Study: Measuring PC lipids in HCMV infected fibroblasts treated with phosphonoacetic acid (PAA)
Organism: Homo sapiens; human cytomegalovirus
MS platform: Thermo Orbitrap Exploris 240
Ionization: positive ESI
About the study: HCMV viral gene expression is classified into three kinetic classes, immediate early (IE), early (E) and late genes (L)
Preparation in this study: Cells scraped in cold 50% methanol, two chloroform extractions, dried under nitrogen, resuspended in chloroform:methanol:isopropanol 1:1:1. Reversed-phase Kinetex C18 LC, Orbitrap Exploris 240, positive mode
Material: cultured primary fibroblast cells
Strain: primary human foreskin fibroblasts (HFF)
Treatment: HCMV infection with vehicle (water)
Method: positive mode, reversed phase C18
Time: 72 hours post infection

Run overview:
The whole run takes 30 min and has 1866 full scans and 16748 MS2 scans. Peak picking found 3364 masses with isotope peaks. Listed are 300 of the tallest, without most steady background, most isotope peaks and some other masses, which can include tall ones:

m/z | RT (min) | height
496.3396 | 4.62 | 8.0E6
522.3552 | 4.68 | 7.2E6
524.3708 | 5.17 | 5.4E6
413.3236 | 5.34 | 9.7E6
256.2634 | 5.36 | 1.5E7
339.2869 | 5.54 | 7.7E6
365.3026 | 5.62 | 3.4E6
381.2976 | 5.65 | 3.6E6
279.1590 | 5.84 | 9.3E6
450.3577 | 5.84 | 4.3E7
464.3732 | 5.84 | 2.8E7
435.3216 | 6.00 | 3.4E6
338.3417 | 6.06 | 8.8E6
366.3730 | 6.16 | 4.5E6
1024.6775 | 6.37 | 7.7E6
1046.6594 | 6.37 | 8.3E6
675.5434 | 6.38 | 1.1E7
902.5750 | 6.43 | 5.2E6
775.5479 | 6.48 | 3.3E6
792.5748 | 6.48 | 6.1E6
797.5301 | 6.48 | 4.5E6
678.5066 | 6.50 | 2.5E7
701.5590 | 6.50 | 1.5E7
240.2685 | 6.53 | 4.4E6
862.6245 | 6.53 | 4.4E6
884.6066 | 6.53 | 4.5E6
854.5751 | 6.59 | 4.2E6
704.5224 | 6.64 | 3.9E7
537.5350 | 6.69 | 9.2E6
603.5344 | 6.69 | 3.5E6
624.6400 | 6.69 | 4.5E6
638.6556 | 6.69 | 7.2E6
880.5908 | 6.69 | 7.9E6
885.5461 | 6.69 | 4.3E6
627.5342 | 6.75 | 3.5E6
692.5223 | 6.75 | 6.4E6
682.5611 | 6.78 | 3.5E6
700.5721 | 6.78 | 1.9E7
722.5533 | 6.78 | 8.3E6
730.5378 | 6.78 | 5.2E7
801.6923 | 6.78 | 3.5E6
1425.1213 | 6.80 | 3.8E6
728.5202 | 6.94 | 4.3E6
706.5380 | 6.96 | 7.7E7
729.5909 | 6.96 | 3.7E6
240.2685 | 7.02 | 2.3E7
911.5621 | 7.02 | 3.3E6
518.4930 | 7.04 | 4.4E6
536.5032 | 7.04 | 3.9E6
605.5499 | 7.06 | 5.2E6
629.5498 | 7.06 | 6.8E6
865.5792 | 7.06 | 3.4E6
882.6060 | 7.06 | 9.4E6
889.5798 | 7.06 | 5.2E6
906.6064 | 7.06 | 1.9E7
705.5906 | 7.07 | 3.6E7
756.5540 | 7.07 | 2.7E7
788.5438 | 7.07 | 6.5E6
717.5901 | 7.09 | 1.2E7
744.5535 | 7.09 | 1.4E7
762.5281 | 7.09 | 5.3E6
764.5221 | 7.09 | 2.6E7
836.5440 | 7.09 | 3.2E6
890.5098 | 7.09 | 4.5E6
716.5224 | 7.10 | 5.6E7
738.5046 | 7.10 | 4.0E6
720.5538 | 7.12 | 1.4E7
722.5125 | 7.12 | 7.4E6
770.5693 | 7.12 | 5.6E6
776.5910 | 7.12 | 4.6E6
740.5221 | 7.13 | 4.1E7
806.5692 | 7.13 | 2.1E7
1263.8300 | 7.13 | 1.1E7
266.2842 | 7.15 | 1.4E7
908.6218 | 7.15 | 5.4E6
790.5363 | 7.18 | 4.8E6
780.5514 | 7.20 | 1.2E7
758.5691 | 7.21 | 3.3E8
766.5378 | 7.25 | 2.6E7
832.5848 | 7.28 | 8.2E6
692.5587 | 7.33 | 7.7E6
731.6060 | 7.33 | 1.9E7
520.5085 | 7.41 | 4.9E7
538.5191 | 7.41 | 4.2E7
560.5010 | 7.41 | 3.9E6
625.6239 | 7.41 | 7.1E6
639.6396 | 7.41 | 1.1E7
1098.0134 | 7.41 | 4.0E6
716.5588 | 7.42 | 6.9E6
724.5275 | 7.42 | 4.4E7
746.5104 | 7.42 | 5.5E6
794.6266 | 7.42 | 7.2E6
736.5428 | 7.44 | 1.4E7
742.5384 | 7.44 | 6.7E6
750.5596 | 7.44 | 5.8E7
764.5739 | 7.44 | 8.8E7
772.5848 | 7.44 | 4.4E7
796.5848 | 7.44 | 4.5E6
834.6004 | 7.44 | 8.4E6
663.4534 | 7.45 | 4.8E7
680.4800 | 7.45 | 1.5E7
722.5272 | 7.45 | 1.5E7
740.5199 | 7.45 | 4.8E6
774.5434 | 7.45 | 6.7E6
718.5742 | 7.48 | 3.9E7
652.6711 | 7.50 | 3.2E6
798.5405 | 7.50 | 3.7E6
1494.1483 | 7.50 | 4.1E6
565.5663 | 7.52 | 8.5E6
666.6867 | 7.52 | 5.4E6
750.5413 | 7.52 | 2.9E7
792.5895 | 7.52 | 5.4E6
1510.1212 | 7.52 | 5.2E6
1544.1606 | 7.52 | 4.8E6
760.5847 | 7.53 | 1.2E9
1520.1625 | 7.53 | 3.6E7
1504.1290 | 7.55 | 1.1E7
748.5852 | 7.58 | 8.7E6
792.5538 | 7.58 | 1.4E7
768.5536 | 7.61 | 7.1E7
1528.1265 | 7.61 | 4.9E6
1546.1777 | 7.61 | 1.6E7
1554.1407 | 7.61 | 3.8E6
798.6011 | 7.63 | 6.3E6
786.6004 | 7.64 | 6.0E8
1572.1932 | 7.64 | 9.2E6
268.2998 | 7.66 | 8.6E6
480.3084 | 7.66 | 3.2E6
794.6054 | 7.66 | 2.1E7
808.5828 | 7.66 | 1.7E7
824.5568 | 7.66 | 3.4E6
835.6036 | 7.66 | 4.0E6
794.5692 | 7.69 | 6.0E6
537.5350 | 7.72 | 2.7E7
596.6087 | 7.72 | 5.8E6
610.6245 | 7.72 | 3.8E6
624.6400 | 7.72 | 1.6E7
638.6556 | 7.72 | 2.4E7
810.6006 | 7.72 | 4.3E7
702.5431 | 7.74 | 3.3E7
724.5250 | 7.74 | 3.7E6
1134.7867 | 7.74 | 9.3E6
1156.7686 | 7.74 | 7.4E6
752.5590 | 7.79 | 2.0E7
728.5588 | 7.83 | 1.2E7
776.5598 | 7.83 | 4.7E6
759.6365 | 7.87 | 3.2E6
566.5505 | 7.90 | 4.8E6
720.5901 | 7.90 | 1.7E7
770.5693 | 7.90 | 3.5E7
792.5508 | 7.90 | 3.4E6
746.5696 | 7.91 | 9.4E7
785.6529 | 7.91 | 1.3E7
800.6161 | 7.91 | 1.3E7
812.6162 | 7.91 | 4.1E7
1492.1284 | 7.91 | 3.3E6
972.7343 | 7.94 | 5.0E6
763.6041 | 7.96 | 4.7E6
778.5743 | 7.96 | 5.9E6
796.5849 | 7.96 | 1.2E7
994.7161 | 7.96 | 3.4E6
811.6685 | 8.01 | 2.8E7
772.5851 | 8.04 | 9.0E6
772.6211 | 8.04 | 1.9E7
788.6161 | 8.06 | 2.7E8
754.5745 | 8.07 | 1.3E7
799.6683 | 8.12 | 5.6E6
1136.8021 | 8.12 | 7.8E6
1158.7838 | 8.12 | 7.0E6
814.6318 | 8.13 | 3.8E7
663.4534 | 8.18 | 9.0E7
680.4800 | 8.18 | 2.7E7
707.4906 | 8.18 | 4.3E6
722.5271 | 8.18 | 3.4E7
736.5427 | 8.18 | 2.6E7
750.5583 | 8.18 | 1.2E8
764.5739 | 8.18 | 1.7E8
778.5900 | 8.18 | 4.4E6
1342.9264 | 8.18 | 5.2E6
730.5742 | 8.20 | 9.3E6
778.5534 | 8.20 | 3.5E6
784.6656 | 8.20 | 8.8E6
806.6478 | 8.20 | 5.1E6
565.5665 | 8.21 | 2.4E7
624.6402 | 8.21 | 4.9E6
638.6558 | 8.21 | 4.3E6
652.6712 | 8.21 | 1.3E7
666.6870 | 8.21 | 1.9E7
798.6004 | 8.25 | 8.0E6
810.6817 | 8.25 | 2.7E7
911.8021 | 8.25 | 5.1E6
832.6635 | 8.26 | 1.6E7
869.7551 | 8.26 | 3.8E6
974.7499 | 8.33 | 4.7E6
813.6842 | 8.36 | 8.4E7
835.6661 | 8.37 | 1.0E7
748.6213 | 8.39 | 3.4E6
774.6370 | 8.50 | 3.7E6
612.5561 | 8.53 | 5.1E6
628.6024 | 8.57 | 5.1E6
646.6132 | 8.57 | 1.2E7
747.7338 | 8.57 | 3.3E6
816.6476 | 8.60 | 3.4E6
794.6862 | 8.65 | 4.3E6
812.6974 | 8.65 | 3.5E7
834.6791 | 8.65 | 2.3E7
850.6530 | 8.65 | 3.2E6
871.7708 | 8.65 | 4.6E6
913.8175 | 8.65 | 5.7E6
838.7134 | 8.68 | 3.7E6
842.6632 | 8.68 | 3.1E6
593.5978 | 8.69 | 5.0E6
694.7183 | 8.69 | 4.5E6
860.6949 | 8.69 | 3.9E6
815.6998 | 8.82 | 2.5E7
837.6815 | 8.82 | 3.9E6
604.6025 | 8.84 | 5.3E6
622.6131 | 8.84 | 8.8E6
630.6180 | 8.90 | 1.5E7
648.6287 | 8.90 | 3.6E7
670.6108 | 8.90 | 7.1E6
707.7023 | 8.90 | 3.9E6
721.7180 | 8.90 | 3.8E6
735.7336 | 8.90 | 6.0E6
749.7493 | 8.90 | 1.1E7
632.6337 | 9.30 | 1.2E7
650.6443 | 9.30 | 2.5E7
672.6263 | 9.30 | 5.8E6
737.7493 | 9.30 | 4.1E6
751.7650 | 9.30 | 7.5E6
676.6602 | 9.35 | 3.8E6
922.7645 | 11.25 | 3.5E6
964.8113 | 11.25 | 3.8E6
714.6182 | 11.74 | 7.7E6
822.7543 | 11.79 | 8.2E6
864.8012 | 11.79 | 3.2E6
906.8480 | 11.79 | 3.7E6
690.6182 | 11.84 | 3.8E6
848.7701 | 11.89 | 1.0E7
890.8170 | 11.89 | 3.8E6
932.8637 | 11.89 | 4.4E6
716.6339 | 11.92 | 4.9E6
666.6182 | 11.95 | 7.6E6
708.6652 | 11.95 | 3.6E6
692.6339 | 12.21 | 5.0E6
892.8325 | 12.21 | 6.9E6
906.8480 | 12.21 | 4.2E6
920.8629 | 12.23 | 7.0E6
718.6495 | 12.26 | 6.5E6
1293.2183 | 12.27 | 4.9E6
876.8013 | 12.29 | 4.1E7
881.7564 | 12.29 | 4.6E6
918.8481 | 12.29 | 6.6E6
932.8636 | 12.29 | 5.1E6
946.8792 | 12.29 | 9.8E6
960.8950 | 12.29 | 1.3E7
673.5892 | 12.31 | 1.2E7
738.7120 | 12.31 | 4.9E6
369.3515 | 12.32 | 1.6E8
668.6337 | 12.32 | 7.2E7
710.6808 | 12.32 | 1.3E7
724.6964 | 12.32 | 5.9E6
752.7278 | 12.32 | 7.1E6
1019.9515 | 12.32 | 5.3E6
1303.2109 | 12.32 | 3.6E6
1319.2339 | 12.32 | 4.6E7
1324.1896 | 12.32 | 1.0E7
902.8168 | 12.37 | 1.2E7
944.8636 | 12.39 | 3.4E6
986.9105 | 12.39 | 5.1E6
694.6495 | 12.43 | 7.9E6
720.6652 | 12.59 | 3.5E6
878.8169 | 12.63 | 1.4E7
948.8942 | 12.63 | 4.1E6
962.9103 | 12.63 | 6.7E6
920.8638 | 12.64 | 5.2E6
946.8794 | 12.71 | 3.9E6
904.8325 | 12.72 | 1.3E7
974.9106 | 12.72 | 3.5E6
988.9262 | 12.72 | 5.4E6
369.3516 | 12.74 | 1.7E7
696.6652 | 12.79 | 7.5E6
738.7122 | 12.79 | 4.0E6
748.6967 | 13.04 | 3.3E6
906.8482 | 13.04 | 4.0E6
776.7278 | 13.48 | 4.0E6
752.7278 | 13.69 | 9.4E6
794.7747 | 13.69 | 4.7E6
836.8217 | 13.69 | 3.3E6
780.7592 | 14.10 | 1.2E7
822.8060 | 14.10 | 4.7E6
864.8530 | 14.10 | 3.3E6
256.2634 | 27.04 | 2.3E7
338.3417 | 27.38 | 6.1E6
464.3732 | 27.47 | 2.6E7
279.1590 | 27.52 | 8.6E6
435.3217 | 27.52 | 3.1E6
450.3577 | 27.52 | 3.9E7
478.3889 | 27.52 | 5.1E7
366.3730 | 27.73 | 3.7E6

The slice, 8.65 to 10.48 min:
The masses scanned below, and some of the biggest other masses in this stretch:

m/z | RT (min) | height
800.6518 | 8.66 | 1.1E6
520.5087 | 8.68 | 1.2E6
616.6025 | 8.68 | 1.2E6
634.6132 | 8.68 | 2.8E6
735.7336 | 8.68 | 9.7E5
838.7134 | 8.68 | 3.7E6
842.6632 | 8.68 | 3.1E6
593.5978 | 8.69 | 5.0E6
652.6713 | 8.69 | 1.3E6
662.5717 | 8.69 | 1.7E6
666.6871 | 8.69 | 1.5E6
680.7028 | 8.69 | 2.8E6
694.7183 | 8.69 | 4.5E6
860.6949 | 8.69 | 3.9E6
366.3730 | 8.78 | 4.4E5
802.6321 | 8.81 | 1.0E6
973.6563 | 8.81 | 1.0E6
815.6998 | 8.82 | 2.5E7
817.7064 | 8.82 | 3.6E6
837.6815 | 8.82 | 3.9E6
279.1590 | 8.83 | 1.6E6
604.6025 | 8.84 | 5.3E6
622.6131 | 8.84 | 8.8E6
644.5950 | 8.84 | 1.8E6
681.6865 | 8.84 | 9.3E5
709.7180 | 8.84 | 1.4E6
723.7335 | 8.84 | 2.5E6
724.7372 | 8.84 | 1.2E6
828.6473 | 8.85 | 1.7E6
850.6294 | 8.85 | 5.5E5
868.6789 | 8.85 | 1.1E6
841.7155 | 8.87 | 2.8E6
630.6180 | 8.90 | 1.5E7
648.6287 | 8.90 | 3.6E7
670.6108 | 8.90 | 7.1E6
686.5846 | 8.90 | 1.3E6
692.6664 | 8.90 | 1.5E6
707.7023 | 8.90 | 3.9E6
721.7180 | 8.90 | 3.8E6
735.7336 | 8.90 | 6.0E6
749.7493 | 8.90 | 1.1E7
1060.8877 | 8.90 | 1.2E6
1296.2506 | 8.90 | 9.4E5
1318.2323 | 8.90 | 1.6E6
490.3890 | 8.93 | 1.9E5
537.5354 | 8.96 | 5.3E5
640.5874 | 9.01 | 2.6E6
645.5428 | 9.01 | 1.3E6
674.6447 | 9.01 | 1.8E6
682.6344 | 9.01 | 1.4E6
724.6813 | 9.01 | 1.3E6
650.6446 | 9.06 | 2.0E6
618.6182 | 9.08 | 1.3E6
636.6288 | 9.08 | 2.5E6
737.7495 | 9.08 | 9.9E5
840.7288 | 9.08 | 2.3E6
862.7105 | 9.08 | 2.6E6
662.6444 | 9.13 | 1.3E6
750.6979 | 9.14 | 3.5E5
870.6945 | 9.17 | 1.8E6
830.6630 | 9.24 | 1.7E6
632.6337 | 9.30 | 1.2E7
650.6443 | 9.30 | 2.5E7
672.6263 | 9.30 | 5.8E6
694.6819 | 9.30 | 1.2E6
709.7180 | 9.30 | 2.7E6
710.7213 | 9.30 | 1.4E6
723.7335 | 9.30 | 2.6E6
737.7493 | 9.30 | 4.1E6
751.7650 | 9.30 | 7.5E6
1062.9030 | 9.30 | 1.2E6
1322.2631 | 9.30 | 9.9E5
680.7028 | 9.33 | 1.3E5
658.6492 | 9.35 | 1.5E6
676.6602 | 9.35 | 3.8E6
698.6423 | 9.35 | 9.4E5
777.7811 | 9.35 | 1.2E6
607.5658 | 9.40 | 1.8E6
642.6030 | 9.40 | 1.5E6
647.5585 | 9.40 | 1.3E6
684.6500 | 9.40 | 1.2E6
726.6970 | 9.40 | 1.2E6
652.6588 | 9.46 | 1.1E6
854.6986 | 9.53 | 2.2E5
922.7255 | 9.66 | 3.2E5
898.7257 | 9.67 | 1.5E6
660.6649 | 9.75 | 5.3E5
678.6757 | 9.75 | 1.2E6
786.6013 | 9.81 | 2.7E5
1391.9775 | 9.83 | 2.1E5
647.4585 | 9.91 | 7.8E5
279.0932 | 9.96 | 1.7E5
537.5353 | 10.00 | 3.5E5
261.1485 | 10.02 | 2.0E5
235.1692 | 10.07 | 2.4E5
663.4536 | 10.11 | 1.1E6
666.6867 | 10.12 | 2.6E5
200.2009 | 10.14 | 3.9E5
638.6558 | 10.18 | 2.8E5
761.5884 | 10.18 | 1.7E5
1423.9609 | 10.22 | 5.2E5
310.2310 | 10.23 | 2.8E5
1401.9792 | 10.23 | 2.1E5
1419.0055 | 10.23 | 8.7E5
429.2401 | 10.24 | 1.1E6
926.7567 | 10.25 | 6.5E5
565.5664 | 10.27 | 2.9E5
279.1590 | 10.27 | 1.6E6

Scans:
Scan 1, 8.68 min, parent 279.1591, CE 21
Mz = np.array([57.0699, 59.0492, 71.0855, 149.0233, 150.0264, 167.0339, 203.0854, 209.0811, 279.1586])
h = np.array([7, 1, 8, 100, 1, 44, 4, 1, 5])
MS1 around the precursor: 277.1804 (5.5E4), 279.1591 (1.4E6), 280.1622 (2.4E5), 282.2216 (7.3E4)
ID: Tentatively MEHP, CCCCC(CC)COC(=O)c1ccccc1C(=O)O (C16H22O4, [M+H]+).
Candidates for C16H22O4 [M+H]+, with the chance of each: MEHP, CCCCC(CC)COC(=O)c1ccccc1C(=O)O (67%); Octyl hydrogen phthalate, CCCCCCCCOC(=O)c1ccccc1C(=O)O (4%); not listed (29%)
Assigned peaks: 57.0699 C4H9+; 71.0855 C5H11+; 149.0233 C8H5O3+; 167.0339 C8H7O4+; 279.1586 C16H23O4+ precursor

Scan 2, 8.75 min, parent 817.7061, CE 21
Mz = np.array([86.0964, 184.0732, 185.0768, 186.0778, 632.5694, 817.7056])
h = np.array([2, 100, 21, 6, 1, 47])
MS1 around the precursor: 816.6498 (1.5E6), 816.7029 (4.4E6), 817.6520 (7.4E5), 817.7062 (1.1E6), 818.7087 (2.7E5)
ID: Likely the lipid SM 42:1;O2 (C47H95N2O6P, [M+H]+). The selected precursor is its M+2 isotope peak.

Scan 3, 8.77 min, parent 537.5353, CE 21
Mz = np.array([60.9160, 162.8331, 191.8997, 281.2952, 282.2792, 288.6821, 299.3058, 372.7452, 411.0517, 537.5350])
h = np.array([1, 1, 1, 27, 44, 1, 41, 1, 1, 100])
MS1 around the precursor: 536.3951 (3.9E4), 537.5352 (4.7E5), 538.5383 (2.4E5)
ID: [M+H]+ of C34H68N2O2; probably N-[2-(hexadecanoylamino)ethyl]hexadecanamide, CCCCCCCCCCCCCCCC(=O)NCCNC(=O)CCCCCCCCCCCCCCC or a near isomer.
Assigned peaks: 281.2952 C18H37N2+; 282.2792 C18H36NO+; 299.3058 C18H39N2O+; 537.5350 C34H69N2O2+ precursor

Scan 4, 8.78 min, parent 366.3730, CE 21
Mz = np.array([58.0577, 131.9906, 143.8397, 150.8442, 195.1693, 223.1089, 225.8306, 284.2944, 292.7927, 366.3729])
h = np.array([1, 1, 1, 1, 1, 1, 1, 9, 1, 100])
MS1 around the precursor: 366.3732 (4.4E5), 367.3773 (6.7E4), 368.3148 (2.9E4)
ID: Tentative composition C24H48NO+.
Candidates for C24H47NO [M+H]+, with the chance of each: N-cyclohexyloctadecanamide, CCCCCCCCCCCCCCCCCC(=O)NC1CCCCC1 (14%); not listed (86%)
Assigned peaks: 284.2944 C18H38NO+ loss of C6H10; 366.3729 C24H48NO+ precursor

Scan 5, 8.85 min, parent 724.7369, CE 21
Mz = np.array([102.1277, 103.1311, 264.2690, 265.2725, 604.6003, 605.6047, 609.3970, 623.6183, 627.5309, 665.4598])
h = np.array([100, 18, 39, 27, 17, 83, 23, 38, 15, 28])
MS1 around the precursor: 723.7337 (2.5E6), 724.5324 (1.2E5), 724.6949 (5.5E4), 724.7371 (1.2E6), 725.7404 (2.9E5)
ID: Unassigned.

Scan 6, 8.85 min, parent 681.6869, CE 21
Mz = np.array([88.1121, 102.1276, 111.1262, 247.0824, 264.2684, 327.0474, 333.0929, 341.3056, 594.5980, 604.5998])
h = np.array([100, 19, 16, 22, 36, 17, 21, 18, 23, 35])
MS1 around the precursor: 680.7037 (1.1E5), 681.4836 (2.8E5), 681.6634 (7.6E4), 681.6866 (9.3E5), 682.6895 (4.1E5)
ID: No annotation.

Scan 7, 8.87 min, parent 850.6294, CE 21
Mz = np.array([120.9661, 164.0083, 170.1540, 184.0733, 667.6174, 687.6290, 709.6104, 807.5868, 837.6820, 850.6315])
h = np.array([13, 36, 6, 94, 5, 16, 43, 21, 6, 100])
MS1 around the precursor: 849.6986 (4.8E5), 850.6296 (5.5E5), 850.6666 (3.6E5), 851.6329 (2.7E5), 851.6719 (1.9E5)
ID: Tentative composition C47H90NNaO8P+.
Assigned peaks: 164.0083 C2H8NNaO4P+; 170.1540 C10H20NO+; 687.6290 C45H83O4+; 807.5868 C45H85NaO8P+ loss of C2H5N; 850.6315 C47H90NNaO8P+ precursor

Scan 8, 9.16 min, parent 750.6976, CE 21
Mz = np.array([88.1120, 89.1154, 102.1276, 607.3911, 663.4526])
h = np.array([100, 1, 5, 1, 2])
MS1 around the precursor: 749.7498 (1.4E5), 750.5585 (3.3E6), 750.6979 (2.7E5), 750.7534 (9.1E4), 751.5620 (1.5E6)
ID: Candidate ion formulas, none certain: C47H92NO5+ 0.69. The spectrum may be mixed.

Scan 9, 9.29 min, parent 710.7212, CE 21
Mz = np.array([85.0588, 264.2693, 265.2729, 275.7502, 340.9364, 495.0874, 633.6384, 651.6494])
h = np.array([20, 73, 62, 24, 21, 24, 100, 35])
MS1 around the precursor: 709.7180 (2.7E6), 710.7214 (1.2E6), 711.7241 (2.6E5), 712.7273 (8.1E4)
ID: Tentative composition C45H93N2O3+. The selected precursor is its M+1 isotope peak.

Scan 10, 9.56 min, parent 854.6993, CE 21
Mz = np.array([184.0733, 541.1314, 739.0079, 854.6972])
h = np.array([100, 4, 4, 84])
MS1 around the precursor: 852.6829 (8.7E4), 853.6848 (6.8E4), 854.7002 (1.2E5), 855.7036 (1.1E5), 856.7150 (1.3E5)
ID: C50H97NO7P+; most likely C50H96NO7P as [M+H]+. No structure assigned. Likely class: Glycerophospholipids.
Assigned peaks: 184.0733 C5H15NO4P+; 854.6972 C50H97NO7P+ precursor

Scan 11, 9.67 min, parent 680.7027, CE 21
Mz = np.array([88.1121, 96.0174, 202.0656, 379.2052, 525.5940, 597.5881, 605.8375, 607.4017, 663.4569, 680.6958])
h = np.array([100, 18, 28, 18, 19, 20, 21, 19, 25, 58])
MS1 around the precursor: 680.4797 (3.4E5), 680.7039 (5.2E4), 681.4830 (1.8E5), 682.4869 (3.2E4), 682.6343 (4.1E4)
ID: Candidate ion formulas, none certain: C43H90N3O2+ 0.11. The spectrum may be mixed.

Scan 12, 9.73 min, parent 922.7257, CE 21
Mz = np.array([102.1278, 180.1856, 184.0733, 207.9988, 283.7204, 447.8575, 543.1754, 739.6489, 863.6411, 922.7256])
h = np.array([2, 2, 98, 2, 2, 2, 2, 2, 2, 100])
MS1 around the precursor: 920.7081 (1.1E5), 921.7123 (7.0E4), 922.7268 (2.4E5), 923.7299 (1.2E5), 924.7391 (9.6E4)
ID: Fragments are those of a phosphatidylcholine. Mass fits PC 46:4, C54H100NO8P, as [M+H]+.
Assigned peaks: 184.0733 C5H15NO4P+; 922.7256 C54H101NO8P+ precursor

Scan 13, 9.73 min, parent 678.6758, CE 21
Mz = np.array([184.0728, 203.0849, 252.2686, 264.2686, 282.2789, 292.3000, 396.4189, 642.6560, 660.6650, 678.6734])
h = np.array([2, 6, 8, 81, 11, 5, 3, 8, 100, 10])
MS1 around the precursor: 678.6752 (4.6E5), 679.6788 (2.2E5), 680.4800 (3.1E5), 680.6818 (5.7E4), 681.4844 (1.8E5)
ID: Level 3: Cer 18:1;O2/26:0 | C44H87NO3 | [M+H]+. Double-bond positions are not determined.
Assigned peaks: 252.2686 C17H34N+; 264.2686 C18H34N+; 282.2789 C18H36NO+; 292.3000 C20H38N+; 642.6560 C44H84NO+ loss of 2 H2O; 660.6650 C44H86NO2+ loss of H2O; 678.6734 C44H88NO3+ precursor

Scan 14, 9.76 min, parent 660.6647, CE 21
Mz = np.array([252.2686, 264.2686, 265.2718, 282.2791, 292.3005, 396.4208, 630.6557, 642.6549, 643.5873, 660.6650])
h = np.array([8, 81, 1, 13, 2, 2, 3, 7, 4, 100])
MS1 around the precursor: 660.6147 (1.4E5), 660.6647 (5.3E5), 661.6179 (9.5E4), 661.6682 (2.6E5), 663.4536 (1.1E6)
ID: Comes out with scan 13, and together they fit one molecule, C44H87NO3, as [M+H]+ there and [M+H-H2O]+ here. So this ion is probably C44H86NO2+.
Assigned peaks: 252.2686 C17H34N+; 264.2686 C18H34N+; 282.2791 C18H36NO+; 642.6549 C44H84NO+ loss of H2O; 660.6650 C44H86NO2+ precursor

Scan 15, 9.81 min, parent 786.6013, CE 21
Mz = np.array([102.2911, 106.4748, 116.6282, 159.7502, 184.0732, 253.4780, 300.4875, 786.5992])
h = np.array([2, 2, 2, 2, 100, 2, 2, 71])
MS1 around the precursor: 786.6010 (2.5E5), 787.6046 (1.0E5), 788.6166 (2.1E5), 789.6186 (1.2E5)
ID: The ion is C44H85NO8P+. Likely class: Glycerophospholipids. A better scan would help confirm this.
Assigned peaks: 184.0732 C5H15NO4P+; 786.5992 C44H85NO8P+ precursor

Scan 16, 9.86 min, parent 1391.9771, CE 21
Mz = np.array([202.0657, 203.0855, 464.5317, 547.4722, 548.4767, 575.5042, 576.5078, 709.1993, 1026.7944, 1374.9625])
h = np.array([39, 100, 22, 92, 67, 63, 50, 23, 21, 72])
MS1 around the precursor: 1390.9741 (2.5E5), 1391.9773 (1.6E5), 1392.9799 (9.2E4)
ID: Tentative composition C75H142NO17P2+. The selected precursor is its M+1 isotope peak.

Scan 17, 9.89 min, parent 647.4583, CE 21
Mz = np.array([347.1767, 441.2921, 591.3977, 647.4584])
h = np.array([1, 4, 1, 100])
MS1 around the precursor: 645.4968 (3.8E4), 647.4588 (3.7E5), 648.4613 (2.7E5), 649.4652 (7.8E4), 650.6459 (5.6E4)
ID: C42H64O3P+; most likely C42H63O3P as [M+H]+. No structure assigned. Likely class: Benzene and substituted derivatives.
Candidates for C42H63O3P [M+H]+, with the chance of each: Irgafos 168, CC(C)(C)c1ccc(OP(Oc2ccc(C(C)(C)C)cc2C(C)(C)C)Oc2ccc(C(C)(C)C)cc2C(C)(C)C)c(C(C)(C)C)c1 (44%); tris(3,5-ditert-butylphenyl) phosphite, CC(C)(C)c1cc(OP(Oc2cc(C(C)(C)C)cc(C(C)(C)C)c2)Oc2cc(C(C)(C)C)cc(C(C)(C)C)c2)cc(C(C)(C)C)c1 (3%); not listed (53%)
Assigned peaks: 347.1767 C20H28O3P+; 591.3977 C38H56O3P+ loss of C4H8; 647.4584 C42H64O3P+ precursor

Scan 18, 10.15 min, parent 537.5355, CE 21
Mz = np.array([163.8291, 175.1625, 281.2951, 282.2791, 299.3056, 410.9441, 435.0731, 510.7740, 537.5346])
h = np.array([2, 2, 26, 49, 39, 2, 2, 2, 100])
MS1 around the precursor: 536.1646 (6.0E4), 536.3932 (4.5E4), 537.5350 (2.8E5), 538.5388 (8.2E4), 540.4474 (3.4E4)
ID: [M+H]+ of C34H68N2O2; probably N-[2-(hexadecanoylamino)ethyl]hexadecanamide, CCCCCCCCCCCCCCCC(=O)NCCNC(=O)CCCCCCCCCCCCCCC or a near isomer. Likely class: Fatty Acyls.
Assigned peaks: 281.2951 C18H37N2+; 282.2791 C18H36NO+; 299.3056 C18H39N2O+; 537.5346 C34H69N2O2+ precursor

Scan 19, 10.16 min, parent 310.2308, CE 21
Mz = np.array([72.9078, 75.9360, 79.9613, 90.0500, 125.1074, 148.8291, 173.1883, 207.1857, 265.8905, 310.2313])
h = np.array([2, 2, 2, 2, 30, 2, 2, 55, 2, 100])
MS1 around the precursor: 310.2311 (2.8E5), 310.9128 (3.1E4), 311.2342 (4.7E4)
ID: Tentative composition C17H32N3S+. A better scan would help confirm this.
Candidates for C17H31N3S [M+H]+, with the chance of each: N,N'-dicyclohexylthiomorpholine-4-carboximidamide, C1CCC(N=C(NC2CCCCC2)N2CCSCC2)CC1 (10%); not listed (90%)
Assigned peaks: 125.1074 C7H13N2+; 207.1857 C13H23N2+; 310.2313 C17H32N3S+ precursor

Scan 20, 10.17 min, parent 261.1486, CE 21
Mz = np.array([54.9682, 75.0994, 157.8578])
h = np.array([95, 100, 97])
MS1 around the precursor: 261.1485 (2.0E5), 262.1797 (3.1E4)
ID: Tentative composition C16H21O3+. A better scan would help confirm this.

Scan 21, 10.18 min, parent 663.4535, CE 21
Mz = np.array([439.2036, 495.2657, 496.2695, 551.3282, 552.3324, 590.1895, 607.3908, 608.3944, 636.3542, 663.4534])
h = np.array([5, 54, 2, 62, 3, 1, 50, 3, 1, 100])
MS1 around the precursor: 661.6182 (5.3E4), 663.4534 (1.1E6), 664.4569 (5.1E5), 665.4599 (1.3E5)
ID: Likely Tris(2,4-di-tert-butylphenyl)phosphate, CC(C)(C)c1ccc(OP(=O)(Oc2ccc(C(C)(C)C)cc2C(C)(C)C)Oc2ccc(C(C)(C)C)cc2C(C)(C)C)c(C(C)(C)C)c1 (C42H63O4P, [M+H]+).
Candidates for C42H63O4P [M+H]+, with the chance of each: Tris(2,4-di-tert-butylphenyl)phosphate, CC(C)(C)c1ccc(OP(=O)(Oc2ccc(C(C)(C)C)cc2C(C)(C)C)Oc2ccc(C(C)(C)C)cc2C(C)(C)C)c(C(C)(C)C)c1 (81%); not listed (19%)
Assigned peaks: 439.2036 C26H32O4P+; 495.2657 C30H40O4P+; 551.3282 C34H48O4P+; 607.3908 C38H56O4P+ loss of C4H8; 663.4534 C42H64O4P+ precursor

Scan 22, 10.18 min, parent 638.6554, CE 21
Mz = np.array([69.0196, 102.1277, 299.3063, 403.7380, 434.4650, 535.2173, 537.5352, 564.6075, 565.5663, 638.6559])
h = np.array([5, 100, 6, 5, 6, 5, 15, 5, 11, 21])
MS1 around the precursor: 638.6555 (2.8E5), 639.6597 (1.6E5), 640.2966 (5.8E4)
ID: Candidate ion formulas, none certain: C40H84N3O2+ 0.37.

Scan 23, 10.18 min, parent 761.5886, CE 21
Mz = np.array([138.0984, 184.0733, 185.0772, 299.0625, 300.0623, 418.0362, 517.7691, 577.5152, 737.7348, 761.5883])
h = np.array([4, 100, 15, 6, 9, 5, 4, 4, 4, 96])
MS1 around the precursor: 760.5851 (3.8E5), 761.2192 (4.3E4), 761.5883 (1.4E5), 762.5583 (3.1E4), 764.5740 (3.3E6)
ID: Lipid PC 34:1 (C42H82NO8P, [M+H]+); chains and positions are not fixed. The selected precursor is its M+1 isotope peak.

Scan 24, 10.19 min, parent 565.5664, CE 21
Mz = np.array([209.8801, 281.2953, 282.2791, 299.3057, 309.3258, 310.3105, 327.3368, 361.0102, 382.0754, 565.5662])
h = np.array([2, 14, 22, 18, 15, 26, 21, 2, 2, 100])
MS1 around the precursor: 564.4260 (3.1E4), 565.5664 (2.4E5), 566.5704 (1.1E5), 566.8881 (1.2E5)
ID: [M+H]+ of C36H72N2O2; probably N-[2-(hexadecanoylamino)ethyl]octadecanamide, CCCCCCCCCCCCCCCCCC(=O)NCCNC(=O)CCCCCCCCCCCCCCC or a near isomer.
Assigned peaks: 281.2953 C18H37N2+; 282.2791 C18H36NO+; 299.3057 C18H39N2O+; 309.3258 C20H41N2+; 310.3105 C20H40NO+; 327.3368 C20H43N2O+; 565.5662 C36H73N2O2+ precursor

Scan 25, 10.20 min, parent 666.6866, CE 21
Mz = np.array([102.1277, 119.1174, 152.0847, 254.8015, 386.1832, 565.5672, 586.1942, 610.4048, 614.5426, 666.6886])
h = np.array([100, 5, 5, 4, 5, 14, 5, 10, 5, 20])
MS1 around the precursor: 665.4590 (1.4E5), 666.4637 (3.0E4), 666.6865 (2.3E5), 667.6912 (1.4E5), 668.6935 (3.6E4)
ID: Candidate ion formulas, none certain: C42H88N3O2+ 0.17.

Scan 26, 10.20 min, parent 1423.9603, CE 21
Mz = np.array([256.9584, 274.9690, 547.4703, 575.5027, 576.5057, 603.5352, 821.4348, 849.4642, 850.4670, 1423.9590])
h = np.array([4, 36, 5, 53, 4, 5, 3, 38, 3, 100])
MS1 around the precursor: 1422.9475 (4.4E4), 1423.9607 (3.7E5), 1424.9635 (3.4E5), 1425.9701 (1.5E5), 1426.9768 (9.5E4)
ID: Tentative composition C77H142NaO17P2+.

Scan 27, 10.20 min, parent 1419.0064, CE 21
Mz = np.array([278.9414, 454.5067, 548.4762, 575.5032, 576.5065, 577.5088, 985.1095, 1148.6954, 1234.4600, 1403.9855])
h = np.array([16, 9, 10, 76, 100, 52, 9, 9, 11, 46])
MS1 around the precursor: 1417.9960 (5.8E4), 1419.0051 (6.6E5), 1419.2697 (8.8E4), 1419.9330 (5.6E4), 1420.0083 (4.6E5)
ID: Elutes with scan 26, and together they fit one molecule, C77H142O17P2, as [M+Na]+ there and [M+NH4]+ here. That would make the ion C77H146NO17P2+.

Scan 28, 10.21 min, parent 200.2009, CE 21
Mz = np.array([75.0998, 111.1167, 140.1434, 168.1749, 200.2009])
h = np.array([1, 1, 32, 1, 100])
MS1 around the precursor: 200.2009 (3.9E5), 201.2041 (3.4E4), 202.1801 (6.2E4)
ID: C12H26NO+; most likely C12H25NO as [M+H]+. No structure assigned.
Assigned peaks: 140.1434 C9H18N+ loss of C3H8O; 200.2009 C12H26NO+ precursor

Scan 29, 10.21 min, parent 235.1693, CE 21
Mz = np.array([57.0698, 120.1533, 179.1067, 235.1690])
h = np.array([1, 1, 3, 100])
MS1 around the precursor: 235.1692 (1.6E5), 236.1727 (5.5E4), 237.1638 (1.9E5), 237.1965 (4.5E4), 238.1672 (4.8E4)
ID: Tentatively 3,5-Ditert-butyl-4-hydroxybenzaldehyde, CC(C)(C)c1cc(C=O)cc(C(C)(C)C)c1O or a related isomer (C15H22O2, [M+H]+).
Candidates for C15H22O2 [M+H]+, with the chance of each: 3,5-Ditert-butyl-4-hydroxybenzaldehyde, CC(C)(C)c1cc(C=O)cc(C(C)(C)C)c1O (48%); methyl 4-(2,3-dimethylpentan-2-yl)benzoate, CCC(C)C(C)(C)c1ccc(C(=O)OC)cc1 (3%); not listed (49%)
Assigned peaks: 57.0698 C4H9+; 179.1067 C11H15O2+ loss of C4H8; 235.1690 C15H23O2+ precursor

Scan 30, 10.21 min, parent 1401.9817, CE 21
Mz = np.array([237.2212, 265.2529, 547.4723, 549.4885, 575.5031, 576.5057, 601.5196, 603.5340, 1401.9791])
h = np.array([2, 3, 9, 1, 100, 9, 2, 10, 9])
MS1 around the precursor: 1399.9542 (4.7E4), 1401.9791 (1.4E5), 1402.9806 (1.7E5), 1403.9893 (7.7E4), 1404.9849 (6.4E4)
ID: Elutes with scan 26, and the two masses fit one molecule, C77H142O17P2, as [M+Na]+ there and [M+H]+ here. So this ion is probably C77H143O17P2+.

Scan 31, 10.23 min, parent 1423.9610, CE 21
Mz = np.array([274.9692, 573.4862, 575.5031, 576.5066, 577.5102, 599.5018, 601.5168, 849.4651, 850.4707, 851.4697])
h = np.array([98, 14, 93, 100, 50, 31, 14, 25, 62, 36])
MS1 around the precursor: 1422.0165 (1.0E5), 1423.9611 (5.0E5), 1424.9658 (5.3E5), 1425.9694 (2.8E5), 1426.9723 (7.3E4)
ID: Tentative composition C77H142NaO17P2+. A better scan would help confirm this. Some main peaks are unassigned, so the spectrum may be mixed.

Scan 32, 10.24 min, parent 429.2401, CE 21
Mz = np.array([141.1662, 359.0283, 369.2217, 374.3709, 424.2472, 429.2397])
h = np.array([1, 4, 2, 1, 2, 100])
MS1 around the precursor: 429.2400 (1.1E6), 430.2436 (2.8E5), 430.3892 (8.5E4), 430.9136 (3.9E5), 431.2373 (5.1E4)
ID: Reads as siloxane background ion. A better scan would help confirm this.

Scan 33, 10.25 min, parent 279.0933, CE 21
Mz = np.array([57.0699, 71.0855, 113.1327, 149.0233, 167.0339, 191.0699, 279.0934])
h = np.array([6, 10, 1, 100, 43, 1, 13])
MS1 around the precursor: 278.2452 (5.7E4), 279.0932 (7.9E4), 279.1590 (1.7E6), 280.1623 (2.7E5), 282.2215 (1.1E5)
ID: Unassigned. The spectrum may be mixed.

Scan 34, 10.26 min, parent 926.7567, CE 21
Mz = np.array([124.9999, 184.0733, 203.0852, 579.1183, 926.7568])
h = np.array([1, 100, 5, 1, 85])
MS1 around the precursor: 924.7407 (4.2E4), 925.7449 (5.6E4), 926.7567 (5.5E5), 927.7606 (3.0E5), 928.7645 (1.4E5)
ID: C54H105NO8P+; most likely C54H104NO8P as [M+H]+. No structure assigned.
Assigned peaks: 184.0733 C5H15NO4P+; 203.0852 C16H11+; 926.7568 C54H105NO8P+ precursor

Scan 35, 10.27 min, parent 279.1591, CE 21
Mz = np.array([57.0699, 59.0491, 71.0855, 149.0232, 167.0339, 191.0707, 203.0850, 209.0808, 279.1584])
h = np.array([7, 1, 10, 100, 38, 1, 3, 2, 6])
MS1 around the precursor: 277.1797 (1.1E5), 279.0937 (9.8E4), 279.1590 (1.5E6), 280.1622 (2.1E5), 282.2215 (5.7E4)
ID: Tentatively MEHP, CCCCC(CC)COC(=O)c1ccccc1C(=O)O (C16H22O4, [M+H]+).
Candidates for C16H22O4 [M+H]+, with the chance of each: MEHP, CCCCC(CC)COC(=O)c1ccccc1C(=O)O (67%); Octyl hydrogen phthalate, CCCCCCCCOC(=O)c1ccccc1C(=O)O (4%); not listed (29%)
Assigned peaks: 57.0699 C4H9+; 71.0855 C5H11+; 149.0232 C8H5O3+; 167.0339 C8H7O4+; 279.1584 C16H23O4+ precursor

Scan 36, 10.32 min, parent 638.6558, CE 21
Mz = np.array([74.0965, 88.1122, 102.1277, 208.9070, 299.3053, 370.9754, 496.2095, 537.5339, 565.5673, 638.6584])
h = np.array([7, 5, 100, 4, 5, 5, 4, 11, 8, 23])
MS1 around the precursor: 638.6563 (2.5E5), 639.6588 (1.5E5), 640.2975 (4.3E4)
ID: Candidate ion formulas, none certain: C40H84N3O2+ 0.57. If C40H84N3O2+: assigned ions: 565.5673 C36H73N2O2+, 537.5339 C34H69N2O2+, 299.3053 C18H39N2O+, 102.1277 C6H16N+, 88.1122 C5H14N+, 74.0965 C4H12N+.

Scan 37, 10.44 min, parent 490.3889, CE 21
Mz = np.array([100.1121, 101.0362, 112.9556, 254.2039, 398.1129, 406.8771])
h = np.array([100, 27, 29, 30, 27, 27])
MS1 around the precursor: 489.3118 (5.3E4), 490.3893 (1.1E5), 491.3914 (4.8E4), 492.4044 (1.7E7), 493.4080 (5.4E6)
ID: Tentative composition C30H52NO4+.

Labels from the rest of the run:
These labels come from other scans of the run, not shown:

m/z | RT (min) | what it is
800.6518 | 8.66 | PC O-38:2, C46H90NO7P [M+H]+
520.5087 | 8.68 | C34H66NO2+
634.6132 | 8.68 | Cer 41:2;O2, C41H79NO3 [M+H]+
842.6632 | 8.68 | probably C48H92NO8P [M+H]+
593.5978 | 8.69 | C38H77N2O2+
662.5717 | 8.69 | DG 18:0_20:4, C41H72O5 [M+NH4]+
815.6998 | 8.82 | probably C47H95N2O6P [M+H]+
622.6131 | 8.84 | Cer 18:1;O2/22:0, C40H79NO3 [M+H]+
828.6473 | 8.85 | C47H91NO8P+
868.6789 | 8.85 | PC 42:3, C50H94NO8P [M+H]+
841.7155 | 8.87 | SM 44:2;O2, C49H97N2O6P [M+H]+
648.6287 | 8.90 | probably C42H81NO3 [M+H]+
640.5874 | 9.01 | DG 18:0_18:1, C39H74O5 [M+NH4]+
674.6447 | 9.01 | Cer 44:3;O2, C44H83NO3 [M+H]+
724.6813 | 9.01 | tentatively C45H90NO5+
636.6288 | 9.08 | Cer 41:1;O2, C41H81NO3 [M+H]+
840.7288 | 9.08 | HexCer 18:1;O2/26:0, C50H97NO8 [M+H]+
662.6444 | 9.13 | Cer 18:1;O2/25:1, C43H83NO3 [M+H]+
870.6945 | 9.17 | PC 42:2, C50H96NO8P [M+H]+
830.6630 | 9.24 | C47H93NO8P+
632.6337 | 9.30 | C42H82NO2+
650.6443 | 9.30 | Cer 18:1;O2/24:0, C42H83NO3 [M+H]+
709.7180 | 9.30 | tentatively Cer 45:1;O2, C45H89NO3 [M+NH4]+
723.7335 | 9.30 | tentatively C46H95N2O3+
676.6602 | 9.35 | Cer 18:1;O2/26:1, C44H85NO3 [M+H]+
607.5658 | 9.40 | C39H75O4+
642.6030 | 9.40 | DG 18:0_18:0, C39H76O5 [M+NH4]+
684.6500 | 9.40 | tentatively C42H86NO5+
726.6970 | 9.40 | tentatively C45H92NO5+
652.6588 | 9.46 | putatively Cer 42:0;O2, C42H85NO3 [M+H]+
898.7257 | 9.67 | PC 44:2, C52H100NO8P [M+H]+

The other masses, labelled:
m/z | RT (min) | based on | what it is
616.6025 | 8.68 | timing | probably [M+H-H2O]+ of the molecule that gives 634.6132 (Cer 41:2;O2)
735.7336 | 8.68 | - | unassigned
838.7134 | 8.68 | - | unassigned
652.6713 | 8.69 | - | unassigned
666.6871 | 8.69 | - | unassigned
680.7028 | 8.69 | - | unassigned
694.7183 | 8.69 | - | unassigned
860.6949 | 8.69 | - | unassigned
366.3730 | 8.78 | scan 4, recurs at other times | tentatively C24H48NO+ (perhaps background, or a peak's tail)
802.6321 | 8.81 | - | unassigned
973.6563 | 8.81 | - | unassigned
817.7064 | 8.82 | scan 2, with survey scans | probably an isotope peak of 815.6998
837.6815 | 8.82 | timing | probably [M+Na]+ of the molecule that gives 815.6998 (C47H95N2O6P)
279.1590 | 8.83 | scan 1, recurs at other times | tentatively MEHP, C16H22O4 [M+H]+, usually a lab contaminant (perhaps background, or a peak's tail)
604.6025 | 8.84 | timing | probably [M+H-H2O]+ of the molecule that gives 622.6131 (Cer 18:1;O2/22:0)
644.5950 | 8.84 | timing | probably [M+Na]+ of the molecule that gives 622.6131 (Cer 18:1;O2/22:0)
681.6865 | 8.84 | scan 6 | unassigned
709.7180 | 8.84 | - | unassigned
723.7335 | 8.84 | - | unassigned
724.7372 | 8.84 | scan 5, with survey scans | probably an isotope peak of 723.7335
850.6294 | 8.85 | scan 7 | tentatively C47H90NNaO8P+
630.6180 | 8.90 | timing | probably [M+H-H2O]+ of the molecule that gives 648.6287 (C42H81NO3)
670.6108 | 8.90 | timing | probably [M+Na]+ of the molecule that gives 648.6287 (C42H81NO3)
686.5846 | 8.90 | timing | probably [M+K]+ of the molecule that gives 648.6287 (C42H81NO3)
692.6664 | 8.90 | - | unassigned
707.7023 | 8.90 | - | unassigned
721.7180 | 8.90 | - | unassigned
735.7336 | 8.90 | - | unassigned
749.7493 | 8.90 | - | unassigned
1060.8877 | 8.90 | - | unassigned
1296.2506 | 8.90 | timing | probably [2M+H]+ of the molecule that gives 648.6287 (C42H81NO3)
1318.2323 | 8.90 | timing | probably [2M+Na]+ of the molecule that gives 648.6287 (C42H81NO3)
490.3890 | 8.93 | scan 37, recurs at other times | tentatively C30H52NO4+ (perhaps background, or a peak's tail)
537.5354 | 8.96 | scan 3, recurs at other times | likely N-[2-(hexadecanoylamino)ethyl]hexadecanamide or an isomer, C34H68N2O2 [M+H]+, usually a lab contaminant (perhaps background, or a peak's tail)
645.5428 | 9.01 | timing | probably [M+Na]+ of the molecule that gives 640.5874 (DG 18:0_18:1)
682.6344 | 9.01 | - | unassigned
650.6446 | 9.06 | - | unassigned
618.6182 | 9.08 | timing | probably [M+H-H2O]+ of the molecule that gives 636.6288 (Cer 41:1;O2)
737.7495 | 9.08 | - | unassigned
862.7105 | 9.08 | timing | probably [M+Na]+ of the molecule that gives 840.7288 (HexCer 18:1;O2/26:0)
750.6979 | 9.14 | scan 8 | unassigned
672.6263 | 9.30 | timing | probably [M+Na]+ of the molecule that gives 650.6443 (Cer 18:1;O2/24:0)
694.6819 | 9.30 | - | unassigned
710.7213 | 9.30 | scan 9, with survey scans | probably an isotope peak of 709.7180
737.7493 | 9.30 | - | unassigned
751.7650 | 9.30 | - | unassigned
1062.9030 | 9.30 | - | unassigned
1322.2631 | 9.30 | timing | probably [2M+Na]+ of the molecule that gives 650.6443 (Cer 18:1;O2/24:0)
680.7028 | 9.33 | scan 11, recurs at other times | unassigned (perhaps background, or a peak's tail)
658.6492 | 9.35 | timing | probably [M+H-H2O]+ of the molecule that gives 676.6602 (Cer 18:1;O2/26:1)
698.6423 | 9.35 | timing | probably [M+Na]+ of the molecule that gives 676.6602 (Cer 18:1;O2/26:1)
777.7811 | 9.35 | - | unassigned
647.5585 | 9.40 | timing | probably [M+Na]+ of the molecule that gives 642.6030 (DG 18:0_18:0)
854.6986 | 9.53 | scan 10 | probably C50H96NO7P [M+H]+
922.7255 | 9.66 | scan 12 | PC 46:4, C54H100NO8P [M+H]+
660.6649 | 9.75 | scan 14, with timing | probably [M+H-H2O]+ of the molecule that gives 678.6757 (Cer 18:1;O2/26:0)
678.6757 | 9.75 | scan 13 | Cer 18:1;O2/26:0, C44H87NO3 [M+H]+
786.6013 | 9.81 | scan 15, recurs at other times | probably C44H85NO8P+ (perhaps background, or a peak's tail)
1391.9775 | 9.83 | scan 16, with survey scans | probably an isotope peak of 1390.9752
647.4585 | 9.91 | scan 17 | probably C42H63O3P [M+H]+
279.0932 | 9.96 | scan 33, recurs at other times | unassigned (perhaps background, or a peak's tail)
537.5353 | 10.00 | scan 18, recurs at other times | likely N-[2-(hexadecanoylamino)ethyl]hexadecanamide or an isomer, C34H68N2O2 [M+H]+, usually a lab contaminant (perhaps background, or a peak's tail)
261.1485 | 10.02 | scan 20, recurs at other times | tentatively C16H21O3+ (perhaps background, or a peak's tail)
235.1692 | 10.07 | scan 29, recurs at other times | tentatively 3,5-Ditert-butyl-4-hydroxybenzaldehyde or an isomer, C15H22O2 [M+H]+, usually a lab contaminant (perhaps background, or a peak's tail)
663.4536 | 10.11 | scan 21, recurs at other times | likely Tris(2,4-di-tert-butylphenyl)phosphate, C42H63O4P [M+H]+, usually a lab contaminant (perhaps background, or a peak's tail)
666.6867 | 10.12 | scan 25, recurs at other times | unassigned (perhaps background, or a peak's tail)
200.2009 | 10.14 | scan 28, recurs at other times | probably C12H25NO [M+H]+ (perhaps background, or a peak's tail)
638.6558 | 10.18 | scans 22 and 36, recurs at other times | unassigned (perhaps background, or a peak's tail)
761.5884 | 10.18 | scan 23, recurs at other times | perhaps an isotope peak of C42H83NO8P+ (perhaps background, or a peak's tail)
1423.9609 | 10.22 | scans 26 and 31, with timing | probably [M+Na]+ of the molecule that gives 1419.0055 (tentatively C77H142O17P2)
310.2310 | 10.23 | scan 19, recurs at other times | tentatively C17H32N3S+ (perhaps background, or a peak's tail)
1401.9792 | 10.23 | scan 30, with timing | probably [M+H]+ of the molecule that gives 1419.0055 (tentatively C77H142O17P2)
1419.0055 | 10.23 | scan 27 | tentatively C77H146NO17P2+ (the spectrum may be mixed), which with 1401.9792 and 1423.9609 fits [M+NH4]+ of C77H142O17P2
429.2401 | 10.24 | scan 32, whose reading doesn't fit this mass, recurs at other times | unassigned (perhaps background, or a peak's tail)
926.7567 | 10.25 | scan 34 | probably C54H104NO8P [M+H]+
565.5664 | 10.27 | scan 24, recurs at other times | likely N-[2-(hexadecanoylamino)ethyl]octadecanamide or an isomer, C36H72N2O2 [M+H]+, usually a lab contaminant (perhaps background, or a peak's tail)
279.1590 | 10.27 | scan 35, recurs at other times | tentatively MEHP, C16H22O4 [M+H]+, usually a lab contaminant (perhaps background, or a peak's tail)

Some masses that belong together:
- At 8.68 min, 2 masses probably come from one molecule, Cer 41:2;O2 (C41H79NO3): 634.6132 [M+H]+ and 616.6025 [M+H-H2O]+.
- At 8.82 min, 2 masses probably come from one molecule, C47H95N2O6P: 815.6998 [M+H]+ and 837.6815 [M+Na]+.
- At 8.84 min, 3 masses probably come from one molecule, Cer 18:1;O2/22:0 (C40H79NO3): 622.6131 [M+H]+, 644.5950 [M+Na]+ and 604.6025 [M+H-H2O]+.
- At 8.90 min, 6 masses probably come from one molecule, C42H81NO3: 648.6287 [M+H]+, 670.6108 [M+Na]+, 686.5846 [M+K]+, 630.6180 [M+H-H2O]+, 1296.2506 [2M+H]+ and 1318.2323 [2M+Na]+.
- At 9.01 min, 2 masses probably come from one molecule, DG 18:0_18:1 (C39H74O5): 640.5874 [M+NH4]+ and 645.5428 [M+Na]+.
- At 9.08 min, 2 masses probably come from one molecule, Cer 41:1;O2 (C41H81NO3): 636.6288 [M+H]+ and 618.6182 [M+H-H2O]+.
- At 9.08 min, 2 masses probably come from one molecule, HexCer 18:1;O2/26:0 (C50H97NO8): 840.7288 [M+H]+ and 862.7105 [M+Na]+.
- At 9.30 min, 3 masses probably come from one molecule, Cer 18:1;O2/24:0 (C42H83NO3): 650.6443 [M+H]+, 672.6263 [M+Na]+ and 1322.2631 [2M+Na]+.
- At 9.35 min, 3 masses probably come from one molecule, Cer 18:1;O2/26:1 (C44H85NO3): 676.6602 [M+H]+, 698.6423 [M+Na]+ and 658.6492 [M+H-H2O]+.
- At 9.40 min, 2 masses probably come from one molecule, DG 18:0_18:0 (C39H76O5): 642.6030 [M+NH4]+ and 647.5585 [M+Na]+.
- At 9.75 min, 2 masses probably come from one molecule, Cer 18:1;O2/26:0 (C44H87NO3): 678.6757 [M+H]+ and 660.6649 [M+H-H2O]+.
- At 10.23 min, 3 masses probably come from one molecule, C77H142O17P2: 1419.0055 [M+NH4]+, 1401.9792 [M+H]+ and 1423.9609 [M+Na]+.